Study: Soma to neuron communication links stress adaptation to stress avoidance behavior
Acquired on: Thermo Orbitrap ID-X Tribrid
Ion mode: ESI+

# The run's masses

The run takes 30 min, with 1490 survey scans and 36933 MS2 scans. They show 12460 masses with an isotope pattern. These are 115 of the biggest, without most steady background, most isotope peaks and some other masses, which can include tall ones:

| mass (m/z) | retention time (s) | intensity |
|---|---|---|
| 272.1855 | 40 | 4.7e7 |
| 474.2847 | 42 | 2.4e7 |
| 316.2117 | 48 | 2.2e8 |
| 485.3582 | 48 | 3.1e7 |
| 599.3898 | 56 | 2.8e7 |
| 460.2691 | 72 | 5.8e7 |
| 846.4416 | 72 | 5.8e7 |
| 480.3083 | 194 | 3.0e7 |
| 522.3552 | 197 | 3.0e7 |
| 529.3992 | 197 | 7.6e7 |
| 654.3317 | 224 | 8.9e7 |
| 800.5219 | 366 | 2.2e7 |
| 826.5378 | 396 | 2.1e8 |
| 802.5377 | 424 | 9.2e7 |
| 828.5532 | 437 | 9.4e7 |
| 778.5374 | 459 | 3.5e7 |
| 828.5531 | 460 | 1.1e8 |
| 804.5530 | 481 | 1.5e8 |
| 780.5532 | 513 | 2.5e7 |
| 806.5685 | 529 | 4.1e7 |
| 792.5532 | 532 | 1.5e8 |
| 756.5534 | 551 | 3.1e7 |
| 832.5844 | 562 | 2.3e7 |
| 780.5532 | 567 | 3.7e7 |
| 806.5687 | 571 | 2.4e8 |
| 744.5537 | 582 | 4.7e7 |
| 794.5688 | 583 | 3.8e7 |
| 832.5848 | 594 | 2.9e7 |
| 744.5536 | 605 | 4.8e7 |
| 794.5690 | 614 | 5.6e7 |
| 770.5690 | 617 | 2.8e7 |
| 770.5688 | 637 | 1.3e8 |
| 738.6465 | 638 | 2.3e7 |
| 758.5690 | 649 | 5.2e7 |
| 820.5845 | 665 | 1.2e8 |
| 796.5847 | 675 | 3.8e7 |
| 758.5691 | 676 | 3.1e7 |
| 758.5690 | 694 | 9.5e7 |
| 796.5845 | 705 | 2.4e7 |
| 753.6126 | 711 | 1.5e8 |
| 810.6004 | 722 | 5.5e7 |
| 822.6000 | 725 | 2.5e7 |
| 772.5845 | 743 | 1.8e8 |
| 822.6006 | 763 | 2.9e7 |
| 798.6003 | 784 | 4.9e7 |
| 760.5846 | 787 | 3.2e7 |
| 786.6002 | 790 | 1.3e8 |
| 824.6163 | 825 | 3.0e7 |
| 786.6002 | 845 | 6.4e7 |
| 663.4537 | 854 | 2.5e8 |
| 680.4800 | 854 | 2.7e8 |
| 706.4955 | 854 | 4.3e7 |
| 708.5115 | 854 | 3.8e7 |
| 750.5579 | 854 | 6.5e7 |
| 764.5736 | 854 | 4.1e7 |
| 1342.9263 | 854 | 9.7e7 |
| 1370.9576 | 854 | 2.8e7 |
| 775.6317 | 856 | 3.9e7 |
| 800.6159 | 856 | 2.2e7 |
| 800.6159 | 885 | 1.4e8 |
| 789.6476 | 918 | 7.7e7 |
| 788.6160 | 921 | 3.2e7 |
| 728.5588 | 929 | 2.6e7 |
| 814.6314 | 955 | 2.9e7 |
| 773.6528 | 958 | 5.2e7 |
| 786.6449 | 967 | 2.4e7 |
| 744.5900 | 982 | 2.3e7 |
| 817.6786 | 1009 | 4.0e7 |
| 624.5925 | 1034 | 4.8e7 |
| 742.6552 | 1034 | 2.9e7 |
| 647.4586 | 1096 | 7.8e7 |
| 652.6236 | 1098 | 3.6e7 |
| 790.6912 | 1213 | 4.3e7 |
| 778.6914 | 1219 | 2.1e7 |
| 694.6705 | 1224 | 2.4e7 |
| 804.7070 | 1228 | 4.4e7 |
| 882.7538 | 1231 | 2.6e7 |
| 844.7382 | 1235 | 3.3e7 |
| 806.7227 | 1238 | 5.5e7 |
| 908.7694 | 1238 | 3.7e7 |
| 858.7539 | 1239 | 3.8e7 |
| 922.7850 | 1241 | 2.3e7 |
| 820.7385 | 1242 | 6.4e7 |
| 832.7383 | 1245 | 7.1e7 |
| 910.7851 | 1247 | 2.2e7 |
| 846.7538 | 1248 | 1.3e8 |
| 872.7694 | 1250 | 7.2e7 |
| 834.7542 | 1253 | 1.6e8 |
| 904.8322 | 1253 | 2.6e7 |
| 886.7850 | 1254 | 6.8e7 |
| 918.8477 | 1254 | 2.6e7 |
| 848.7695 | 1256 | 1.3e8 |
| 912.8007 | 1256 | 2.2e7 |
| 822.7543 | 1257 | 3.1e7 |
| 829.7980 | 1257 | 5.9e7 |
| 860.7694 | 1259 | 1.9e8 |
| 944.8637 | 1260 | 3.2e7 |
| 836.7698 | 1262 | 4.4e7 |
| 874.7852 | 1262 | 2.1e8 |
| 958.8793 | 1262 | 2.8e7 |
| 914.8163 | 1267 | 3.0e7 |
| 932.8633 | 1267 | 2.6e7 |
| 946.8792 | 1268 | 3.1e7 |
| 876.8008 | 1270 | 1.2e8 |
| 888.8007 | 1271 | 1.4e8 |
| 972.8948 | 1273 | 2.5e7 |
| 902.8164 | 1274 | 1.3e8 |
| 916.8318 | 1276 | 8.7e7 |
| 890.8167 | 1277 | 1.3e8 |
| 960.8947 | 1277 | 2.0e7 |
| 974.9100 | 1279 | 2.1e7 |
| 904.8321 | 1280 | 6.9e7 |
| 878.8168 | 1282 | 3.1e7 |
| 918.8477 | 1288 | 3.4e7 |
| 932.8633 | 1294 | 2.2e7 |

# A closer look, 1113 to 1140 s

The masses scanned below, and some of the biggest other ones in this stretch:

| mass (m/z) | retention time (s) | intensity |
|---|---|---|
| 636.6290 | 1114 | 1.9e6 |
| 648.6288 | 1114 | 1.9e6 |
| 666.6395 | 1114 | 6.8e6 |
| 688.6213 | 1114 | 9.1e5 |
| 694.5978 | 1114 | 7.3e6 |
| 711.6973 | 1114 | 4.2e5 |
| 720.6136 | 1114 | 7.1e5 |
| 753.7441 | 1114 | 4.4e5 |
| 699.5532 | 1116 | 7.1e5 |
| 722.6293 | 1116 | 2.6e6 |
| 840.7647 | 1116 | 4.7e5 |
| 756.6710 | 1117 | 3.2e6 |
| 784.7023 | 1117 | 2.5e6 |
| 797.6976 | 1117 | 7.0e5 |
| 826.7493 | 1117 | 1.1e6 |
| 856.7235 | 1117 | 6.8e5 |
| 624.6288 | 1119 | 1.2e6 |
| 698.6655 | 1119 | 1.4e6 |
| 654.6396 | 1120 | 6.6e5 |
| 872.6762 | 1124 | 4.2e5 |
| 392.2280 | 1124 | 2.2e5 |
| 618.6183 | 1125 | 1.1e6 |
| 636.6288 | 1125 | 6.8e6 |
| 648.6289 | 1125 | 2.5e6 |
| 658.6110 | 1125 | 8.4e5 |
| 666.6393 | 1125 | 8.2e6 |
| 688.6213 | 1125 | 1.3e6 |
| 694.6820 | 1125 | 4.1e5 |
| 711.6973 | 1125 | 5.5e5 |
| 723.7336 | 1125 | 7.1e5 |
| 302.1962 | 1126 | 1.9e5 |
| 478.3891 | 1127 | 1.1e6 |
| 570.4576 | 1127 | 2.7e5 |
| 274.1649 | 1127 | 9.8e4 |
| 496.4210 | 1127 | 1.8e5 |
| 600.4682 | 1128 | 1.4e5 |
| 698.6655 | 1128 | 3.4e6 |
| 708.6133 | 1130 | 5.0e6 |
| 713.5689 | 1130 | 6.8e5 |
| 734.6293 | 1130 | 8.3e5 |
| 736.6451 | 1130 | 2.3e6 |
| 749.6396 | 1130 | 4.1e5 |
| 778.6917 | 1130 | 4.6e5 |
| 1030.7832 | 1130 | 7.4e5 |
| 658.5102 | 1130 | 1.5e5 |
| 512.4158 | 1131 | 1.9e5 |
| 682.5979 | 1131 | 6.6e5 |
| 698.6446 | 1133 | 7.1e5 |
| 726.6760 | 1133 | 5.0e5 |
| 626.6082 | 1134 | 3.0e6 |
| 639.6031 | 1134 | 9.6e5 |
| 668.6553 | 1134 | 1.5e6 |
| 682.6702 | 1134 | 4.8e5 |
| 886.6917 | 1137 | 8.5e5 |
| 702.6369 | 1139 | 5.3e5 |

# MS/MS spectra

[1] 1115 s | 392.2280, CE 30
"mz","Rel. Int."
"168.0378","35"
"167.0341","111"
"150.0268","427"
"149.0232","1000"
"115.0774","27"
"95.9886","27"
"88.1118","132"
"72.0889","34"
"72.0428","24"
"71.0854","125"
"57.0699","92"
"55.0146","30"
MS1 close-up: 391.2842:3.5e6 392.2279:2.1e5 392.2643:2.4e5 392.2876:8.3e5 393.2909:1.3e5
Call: Ion formula probably C18H34NO8+. This ion alone may not settle the call. (p = 0.62) The spectrum may be mixed.
Annotated peaks: 57.0699 = C4H9+; 71.0854 = C5H11+; 88.1118 = C5H14N+; 149.0232 = C8H5O3+; 167.0341 = C8H7O4+

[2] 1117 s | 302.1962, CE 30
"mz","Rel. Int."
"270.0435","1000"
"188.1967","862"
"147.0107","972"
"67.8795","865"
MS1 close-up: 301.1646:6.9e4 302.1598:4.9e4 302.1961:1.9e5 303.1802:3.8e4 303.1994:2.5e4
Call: Ion formula probably C15H28NO5+. A better scan would help confirm this. Some main peaks are unassigned, so the spectrum may be mixed.

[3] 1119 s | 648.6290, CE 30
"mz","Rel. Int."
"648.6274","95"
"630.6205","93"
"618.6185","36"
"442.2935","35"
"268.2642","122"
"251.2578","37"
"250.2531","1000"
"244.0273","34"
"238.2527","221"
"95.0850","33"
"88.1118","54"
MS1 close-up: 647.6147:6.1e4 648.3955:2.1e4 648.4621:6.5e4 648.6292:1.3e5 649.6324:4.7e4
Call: C42H82NO3+; most likely C42H81NO3 as [M+H]+. No structure assigned. (p = 0.99).
Annotated peaks: 88.1118 = C5H14N+; 238.2527 = C16H32N+; 250.2531 = C17H32N+; 648.6274 = C42H82NO3+ precursor

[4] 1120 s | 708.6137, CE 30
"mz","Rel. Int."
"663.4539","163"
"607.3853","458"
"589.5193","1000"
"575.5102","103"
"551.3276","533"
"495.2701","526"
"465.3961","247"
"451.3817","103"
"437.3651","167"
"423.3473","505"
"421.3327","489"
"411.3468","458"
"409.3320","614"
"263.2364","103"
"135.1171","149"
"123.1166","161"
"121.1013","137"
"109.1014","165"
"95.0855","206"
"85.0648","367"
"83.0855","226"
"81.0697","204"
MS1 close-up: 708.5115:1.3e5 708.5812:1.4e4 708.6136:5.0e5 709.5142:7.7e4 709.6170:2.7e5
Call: Ion formula probably C43H82NO6+.
Annotated peaks: 81.0697 = C6H9+; 83.0855 = C6H11+; 85.0648 = C5H9O+; 95.0855 = C7H11+; 109.1014 = C8H13+; 121.1013 = C9H13+; 123.1166 = C9H15+; 135.1171 = C10H15+; 263.2364 = C18H31O+; 411.3468 = C25H47O4+; 423.3473 = C26H47O4+; 589.5193 = C38H69O4+ (C5H13NO2 lost)

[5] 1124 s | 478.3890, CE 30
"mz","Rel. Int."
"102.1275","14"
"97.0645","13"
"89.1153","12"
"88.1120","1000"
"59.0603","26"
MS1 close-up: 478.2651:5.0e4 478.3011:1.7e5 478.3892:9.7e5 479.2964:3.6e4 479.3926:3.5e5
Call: The ion is C29H52NO4+. (p = 0.97).
Annotated peaks: 88.1120 = C5H14N+

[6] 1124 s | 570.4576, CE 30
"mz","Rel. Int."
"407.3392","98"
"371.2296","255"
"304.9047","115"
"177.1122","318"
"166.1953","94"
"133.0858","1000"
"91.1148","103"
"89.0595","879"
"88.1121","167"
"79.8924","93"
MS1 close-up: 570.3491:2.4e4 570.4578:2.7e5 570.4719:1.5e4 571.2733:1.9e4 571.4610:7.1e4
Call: C29H64NO9+; most likely C29H60O9 as [M+NH4]+. No structure assigned. (p = 0.93). Likely class: Organooxygen compounds.
Annotated peaks: 89.0595 = C4H9O2+; 133.0858 = C6H13O3+; 177.1122 = C8H17O4+
Possible structures for C29H60O9 [M+NH4]+ (probability): CCCCCCCCCCCC(C)OCCOCCOCCOCCOCCOCCOCCOCCO 26%; CCCCCCCCCCCCCOCCOCCOCCOCCOCCOCCOCCOCCO 14%; CCCCCCCCCCC(CC)OCCOCCOCCOCCOCCOCCOCCOCCO (in silico) 4%; CCCCCCC(CCCCCC)OCCOCCOCCOCCOCCOCCOCCOCCO (in silico) 3%; other 53%

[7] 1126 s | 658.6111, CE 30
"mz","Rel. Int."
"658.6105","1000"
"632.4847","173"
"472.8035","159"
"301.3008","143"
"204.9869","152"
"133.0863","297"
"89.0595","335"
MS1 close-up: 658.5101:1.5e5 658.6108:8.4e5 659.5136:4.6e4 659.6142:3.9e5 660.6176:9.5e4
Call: [M+Na]+ of Cer 41:1;O2, C41H81NO3. This ion alone may not settle the call. (p = 0.91)

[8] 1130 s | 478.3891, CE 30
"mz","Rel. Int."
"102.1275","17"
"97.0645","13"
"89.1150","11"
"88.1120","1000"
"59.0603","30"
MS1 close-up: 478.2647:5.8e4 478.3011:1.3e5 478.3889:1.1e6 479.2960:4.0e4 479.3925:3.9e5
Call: The ion is C29H52NO4+. (p = 0.97).
Annotated peaks: 88.1120 = C5H14N+

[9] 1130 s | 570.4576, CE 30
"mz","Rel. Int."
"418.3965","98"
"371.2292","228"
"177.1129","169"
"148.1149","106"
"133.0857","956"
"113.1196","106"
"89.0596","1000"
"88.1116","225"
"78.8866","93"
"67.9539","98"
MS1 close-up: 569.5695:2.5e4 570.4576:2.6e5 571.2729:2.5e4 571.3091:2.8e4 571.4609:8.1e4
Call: The ion is C29H64NO9+. (p = 0.97).
Annotated peaks: 89.0596 = C4H9O2+; 133.0857 = C6H13O3+

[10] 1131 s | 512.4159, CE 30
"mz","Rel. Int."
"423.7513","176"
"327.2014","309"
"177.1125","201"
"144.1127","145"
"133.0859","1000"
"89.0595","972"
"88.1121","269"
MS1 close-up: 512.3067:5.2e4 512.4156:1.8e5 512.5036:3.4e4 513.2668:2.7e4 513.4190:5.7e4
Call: The ion is C26H58NO8+. (p = 0.99). Likely class: Organooxygen compounds.
Annotated peaks: 89.0595 = C4H9O2+; 133.0859 = C6H13O3+; 177.1125 = C8H17O4+; 327.2014 = C14H31O8+ (C12H27N lost)

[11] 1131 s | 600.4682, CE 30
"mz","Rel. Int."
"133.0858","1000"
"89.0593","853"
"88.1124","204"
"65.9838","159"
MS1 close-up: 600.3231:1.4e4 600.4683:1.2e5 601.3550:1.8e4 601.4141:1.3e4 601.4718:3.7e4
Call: The ion is C30H66NO10+. (p = 0.90).
Annotated peaks: 89.0593 = C4H9O2+; 133.0858 = C6H13O3+

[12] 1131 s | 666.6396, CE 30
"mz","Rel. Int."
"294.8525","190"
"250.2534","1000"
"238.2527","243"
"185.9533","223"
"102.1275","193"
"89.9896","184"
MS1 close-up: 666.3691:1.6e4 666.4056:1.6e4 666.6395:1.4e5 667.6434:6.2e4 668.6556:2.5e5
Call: Tentatively the lipid Cer 42:1;O3 (C42H83NO4, [M+H]+). (p = 0.64).
Annotated peaks: 102.1275 = C6H16N+; 238.2527 = C16H32N+; 250.2534 = C17H32N+

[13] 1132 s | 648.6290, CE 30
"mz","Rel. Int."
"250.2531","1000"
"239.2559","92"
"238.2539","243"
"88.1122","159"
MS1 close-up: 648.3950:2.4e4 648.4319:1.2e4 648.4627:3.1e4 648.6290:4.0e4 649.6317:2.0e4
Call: Likely the lipid Cer 42:2;O2 (C42H81NO3, [M+H]+). (p = 0.72) The spectrum may be mixed.
Annotated peaks: 88.1122 = C5H14N+; 250.2531 = C17H32N+

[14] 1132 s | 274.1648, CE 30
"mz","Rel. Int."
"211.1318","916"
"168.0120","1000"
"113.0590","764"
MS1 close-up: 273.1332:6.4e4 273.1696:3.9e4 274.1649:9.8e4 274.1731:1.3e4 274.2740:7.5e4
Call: Ion formula probably C13H24NO5+. A better scan would help confirm this. (p = 0.71) The spectrum may be mixed.
Annotated peaks: 113.0590 = C6H9O2+ (C7H15NO3 lost); 211.1318 = C12H19O3+ (CH5NO2 lost)

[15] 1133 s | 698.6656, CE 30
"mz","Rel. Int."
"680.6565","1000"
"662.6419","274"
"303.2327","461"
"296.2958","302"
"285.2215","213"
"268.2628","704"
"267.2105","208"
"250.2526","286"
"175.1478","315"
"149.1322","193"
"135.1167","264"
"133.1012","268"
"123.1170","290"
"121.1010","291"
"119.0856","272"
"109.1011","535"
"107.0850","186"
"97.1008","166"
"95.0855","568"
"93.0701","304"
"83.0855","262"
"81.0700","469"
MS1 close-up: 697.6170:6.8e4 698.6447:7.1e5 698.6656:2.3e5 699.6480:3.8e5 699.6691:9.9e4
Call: The ion is C43H88NO5+. (p = 0.97) The spectrum may be mixed.
Annotated peaks: 81.0700 = C6H9+; 83.0855 = C6H11+; 93.0701 = C7H9+; 95.0855 = C7H11+; 97.1008 = C7H13+; 107.0850 = C8H11+; 109.1011 = C8H13+; 119.0856 = C9H11+; 121.1010 = C9H13+; 123.1170 = C9H15+; 133.1012 = C10H13+; 135.1167 = C10H15+; 149.1322 = C11H17+; 175.1478 = C13H19+; 250.2526 = C17H32N+; 267.2105 = C20H27+; 268.2628 = C17H34NO+; 285.2215 = C20H29O+; 662.6419 = C43H84NO3+ (2 H2O lost)

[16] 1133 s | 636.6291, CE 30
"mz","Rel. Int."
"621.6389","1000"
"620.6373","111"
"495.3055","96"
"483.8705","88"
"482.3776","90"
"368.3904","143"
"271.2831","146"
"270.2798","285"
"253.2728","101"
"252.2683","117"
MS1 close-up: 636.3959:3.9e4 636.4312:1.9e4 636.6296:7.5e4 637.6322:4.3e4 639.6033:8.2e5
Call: Comes out with scan 7, and together they fit one molecule, C41H81NO3, as [M+Na]+ there and [M+H]+ here. The ion is then C41H82NO3+.

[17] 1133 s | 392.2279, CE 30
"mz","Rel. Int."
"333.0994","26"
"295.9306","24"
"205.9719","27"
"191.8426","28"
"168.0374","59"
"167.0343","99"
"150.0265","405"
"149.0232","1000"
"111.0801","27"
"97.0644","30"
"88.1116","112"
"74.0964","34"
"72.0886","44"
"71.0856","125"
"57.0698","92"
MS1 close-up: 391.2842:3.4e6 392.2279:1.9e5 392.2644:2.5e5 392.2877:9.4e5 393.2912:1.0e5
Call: Ion formula probably C18H34NO8+. This ion alone may not settle the call. (p = 0.74) The spectrum may be mixed.
Annotated peaks: 57.0698 = C4H9+; 71.0856 = C5H11+; 88.1116 = C5H14N+; 149.0232 = C8H5O3+; 167.0343 = C8H7O4+

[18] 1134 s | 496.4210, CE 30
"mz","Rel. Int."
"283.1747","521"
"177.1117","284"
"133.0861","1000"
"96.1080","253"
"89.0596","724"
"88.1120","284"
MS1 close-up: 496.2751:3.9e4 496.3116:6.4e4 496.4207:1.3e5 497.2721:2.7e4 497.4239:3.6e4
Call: The ion is C26H58NO7+. (p = 0.92).
Annotated peaks: 283.1747 = C12H27O7+

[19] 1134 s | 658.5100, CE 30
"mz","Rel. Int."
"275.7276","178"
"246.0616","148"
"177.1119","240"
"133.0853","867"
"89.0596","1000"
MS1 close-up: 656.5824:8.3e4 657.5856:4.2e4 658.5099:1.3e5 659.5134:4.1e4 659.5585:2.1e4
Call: C33H72NO11+; most likely C33H68O11 as [M+NH4]+. No structure assigned. (p = 0.72).
Annotated peaks: 89.0596 = C4H9O2+; 133.0853 = C6H13O3+; 177.1119 = C8H17O4+
Possible structures for C33H68O11 [M+NH4]+ (probability): C13-Alcohol-10-ethoxylate, CCCCCCCCCCCCCOCCOCCOCCOCCOCCOCCOCCOCCOCCOCCO 15%; other 85%

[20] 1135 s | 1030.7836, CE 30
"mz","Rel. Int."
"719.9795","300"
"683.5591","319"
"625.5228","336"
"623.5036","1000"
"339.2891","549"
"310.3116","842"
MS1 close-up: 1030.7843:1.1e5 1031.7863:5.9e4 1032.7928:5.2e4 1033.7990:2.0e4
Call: The ion is C61H109NO9P+. (p = 0.97).
Annotated peaks: 339.2891 = C21H39O3+; 623.5036 = C41H67O4+

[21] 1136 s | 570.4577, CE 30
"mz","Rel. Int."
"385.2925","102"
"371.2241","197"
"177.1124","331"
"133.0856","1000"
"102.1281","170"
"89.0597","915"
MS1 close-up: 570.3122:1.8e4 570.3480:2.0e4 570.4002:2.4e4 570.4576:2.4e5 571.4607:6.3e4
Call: C29H64NO9+; most likely C29H60O9 as [M+NH4]+. No structure assigned. (p = 0.94). Likely class: Organooxygen compounds.
Annotated peaks: 89.0597 = C4H9O2+; 133.0856 = C6H13O3+; 177.1124 = C8H17O4+
Possible structures for C29H60O9 [M+NH4]+ (probability): CCCCCCCCCCCC(C)OCCOCCOCCOCCOCCOCCOCCOCCO 26%; CCCCCCCCCCCCCOCCOCCOCCOCCOCCOCCOCCOCCO 14%; CCCCCCCCCCC(CC)OCCOCCOCCOCCOCCOCCOCCOCCO (in silico) 4%; CCCCCCC(CCCCCC)OCCOCCOCCOCCOCCOCCOCCOCCO (in silico) 3%; other 53%

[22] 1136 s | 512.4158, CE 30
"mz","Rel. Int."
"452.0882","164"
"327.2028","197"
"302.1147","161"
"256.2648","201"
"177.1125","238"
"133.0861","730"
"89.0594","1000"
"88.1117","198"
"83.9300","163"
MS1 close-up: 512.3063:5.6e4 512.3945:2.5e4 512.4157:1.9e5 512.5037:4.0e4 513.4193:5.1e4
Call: C26H58NO8+; most likely C26H54O8 as [M+NH4]+. No structure assigned. (p = 0.93).
Annotated peaks: 89.0594 = C4H9O2+; 133.0861 = C6H13O3+; 177.1125 = C8H17O4+

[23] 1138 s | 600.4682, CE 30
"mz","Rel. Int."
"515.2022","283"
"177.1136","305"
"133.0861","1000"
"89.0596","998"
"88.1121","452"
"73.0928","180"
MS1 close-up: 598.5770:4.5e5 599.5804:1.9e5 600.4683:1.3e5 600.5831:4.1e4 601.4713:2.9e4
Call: The ion is C30H66NO10+. (p = 0.90). Likely class: Organooxygen compounds.
Annotated peaks: 89.0596 = C4H9O2+; 133.0861 = C6H13O3+; 177.1136 = C11H15NO+•

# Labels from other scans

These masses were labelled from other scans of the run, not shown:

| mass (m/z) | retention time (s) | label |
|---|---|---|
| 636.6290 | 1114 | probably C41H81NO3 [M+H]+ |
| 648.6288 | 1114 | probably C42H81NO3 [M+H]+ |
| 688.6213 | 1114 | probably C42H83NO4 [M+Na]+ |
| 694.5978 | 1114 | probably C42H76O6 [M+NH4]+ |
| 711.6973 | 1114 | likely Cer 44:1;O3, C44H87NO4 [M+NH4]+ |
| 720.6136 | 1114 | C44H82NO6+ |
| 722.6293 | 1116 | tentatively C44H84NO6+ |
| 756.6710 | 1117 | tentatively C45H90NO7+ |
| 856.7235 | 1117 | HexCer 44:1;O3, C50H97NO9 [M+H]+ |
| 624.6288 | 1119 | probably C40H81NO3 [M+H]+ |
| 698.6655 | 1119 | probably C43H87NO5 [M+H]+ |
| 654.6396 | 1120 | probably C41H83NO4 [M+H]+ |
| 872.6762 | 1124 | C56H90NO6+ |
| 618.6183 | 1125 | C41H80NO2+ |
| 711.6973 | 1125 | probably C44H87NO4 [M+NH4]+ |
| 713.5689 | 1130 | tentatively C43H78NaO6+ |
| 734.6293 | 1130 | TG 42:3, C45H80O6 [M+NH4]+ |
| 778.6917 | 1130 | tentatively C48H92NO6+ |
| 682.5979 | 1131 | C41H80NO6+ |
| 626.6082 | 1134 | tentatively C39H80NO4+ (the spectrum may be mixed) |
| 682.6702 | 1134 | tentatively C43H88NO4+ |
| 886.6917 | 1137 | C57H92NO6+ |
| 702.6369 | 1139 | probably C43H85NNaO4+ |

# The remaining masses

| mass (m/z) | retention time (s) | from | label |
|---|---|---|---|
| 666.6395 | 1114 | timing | probably [M+H]+ of the molecule that gives 688.6213 (C42H83NO4) |
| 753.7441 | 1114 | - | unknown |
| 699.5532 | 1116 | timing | probably [M+Na]+ of the molecule that gives 694.5978 (C42H76O6) |
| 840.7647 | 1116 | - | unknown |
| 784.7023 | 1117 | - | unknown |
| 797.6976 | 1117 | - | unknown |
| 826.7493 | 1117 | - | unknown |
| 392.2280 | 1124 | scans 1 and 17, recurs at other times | tentatively C18H34NO8+ (the spectrum may be mixed) (perhaps background, or a peak's tail) |
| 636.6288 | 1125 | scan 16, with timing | probably [M+H]+ of the molecule that gives 658.6110 (likely Cer 41:1;O2) |
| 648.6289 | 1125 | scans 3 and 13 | likely Cer 42:2;O2, C42H81NO3 [M+H]+ (the spectrum may be mixed) |
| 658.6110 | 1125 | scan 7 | likely Cer 41:1;O2, C41H81NO3 [M+Na]+ |
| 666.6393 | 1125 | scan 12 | tentatively Cer 42:1;O3, C42H83NO4 [M+H]+ |
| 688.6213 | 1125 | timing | probably [M+Na]+ of the molecule that gives 666.6393 (tentatively Cer 42:1;O3) |
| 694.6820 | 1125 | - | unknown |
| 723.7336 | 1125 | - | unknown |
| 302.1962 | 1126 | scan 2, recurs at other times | tentatively C15H28NO5+ (the spectrum may be mixed) (perhaps background, or a peak's tail) |
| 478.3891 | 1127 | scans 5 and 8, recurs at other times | C29H52NO4+ (perhaps background, or a peak's tail) |
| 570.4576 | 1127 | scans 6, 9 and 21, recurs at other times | probably C29H60O9 [M+NH4]+ (perhaps background, or a peak's tail) |
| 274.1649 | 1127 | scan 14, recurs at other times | tentatively C13H24NO5+ (the spectrum may be mixed) (perhaps background, or a peak's tail) |
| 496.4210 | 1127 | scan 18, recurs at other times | C26H58NO7+ (perhaps background, or a peak's tail) |
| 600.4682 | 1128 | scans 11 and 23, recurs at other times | C30H66NO10+ (perhaps background, or a peak's tail) |
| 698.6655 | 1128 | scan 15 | C43H88NO5+ (the spectrum may be mixed) |
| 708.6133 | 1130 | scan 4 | tentatively C43H82NO6+ |
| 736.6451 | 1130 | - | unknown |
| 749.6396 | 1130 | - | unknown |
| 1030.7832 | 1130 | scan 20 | C61H109NO9P+ |
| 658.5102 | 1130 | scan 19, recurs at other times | probably C33H68O11 [M+NH4]+ (perhaps background, or a peak's tail) |
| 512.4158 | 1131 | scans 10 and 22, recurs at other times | probably C26H54O8 [M+NH4]+ (perhaps background, or a peak's tail) |
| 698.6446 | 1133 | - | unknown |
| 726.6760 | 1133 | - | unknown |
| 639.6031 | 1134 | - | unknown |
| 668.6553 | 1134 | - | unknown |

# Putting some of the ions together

- At 1114 s, 2 masses probably come from one molecule, C42H76O6: 694.5978 [M+NH4]+ and 699.5532 [M+Na]+.
- At 1114 s, 2 masses probably come from one molecule, C42H83NO4: 688.6213 [M+Na]+ and 666.6395 [M+H]+.
- At 1125 s, 2 masses probably come from one molecule, likely Cer 41:1;O2 (C41H81NO3): 658.6110 [M+Na]+ and 636.6288 [M+H]+.
- At 1125 s, 2 masses probably come from one molecule, tentatively Cer 42:1;O3 (C42H83NO4): 666.6393 [M+H]+ and 688.6213 [M+Na]+.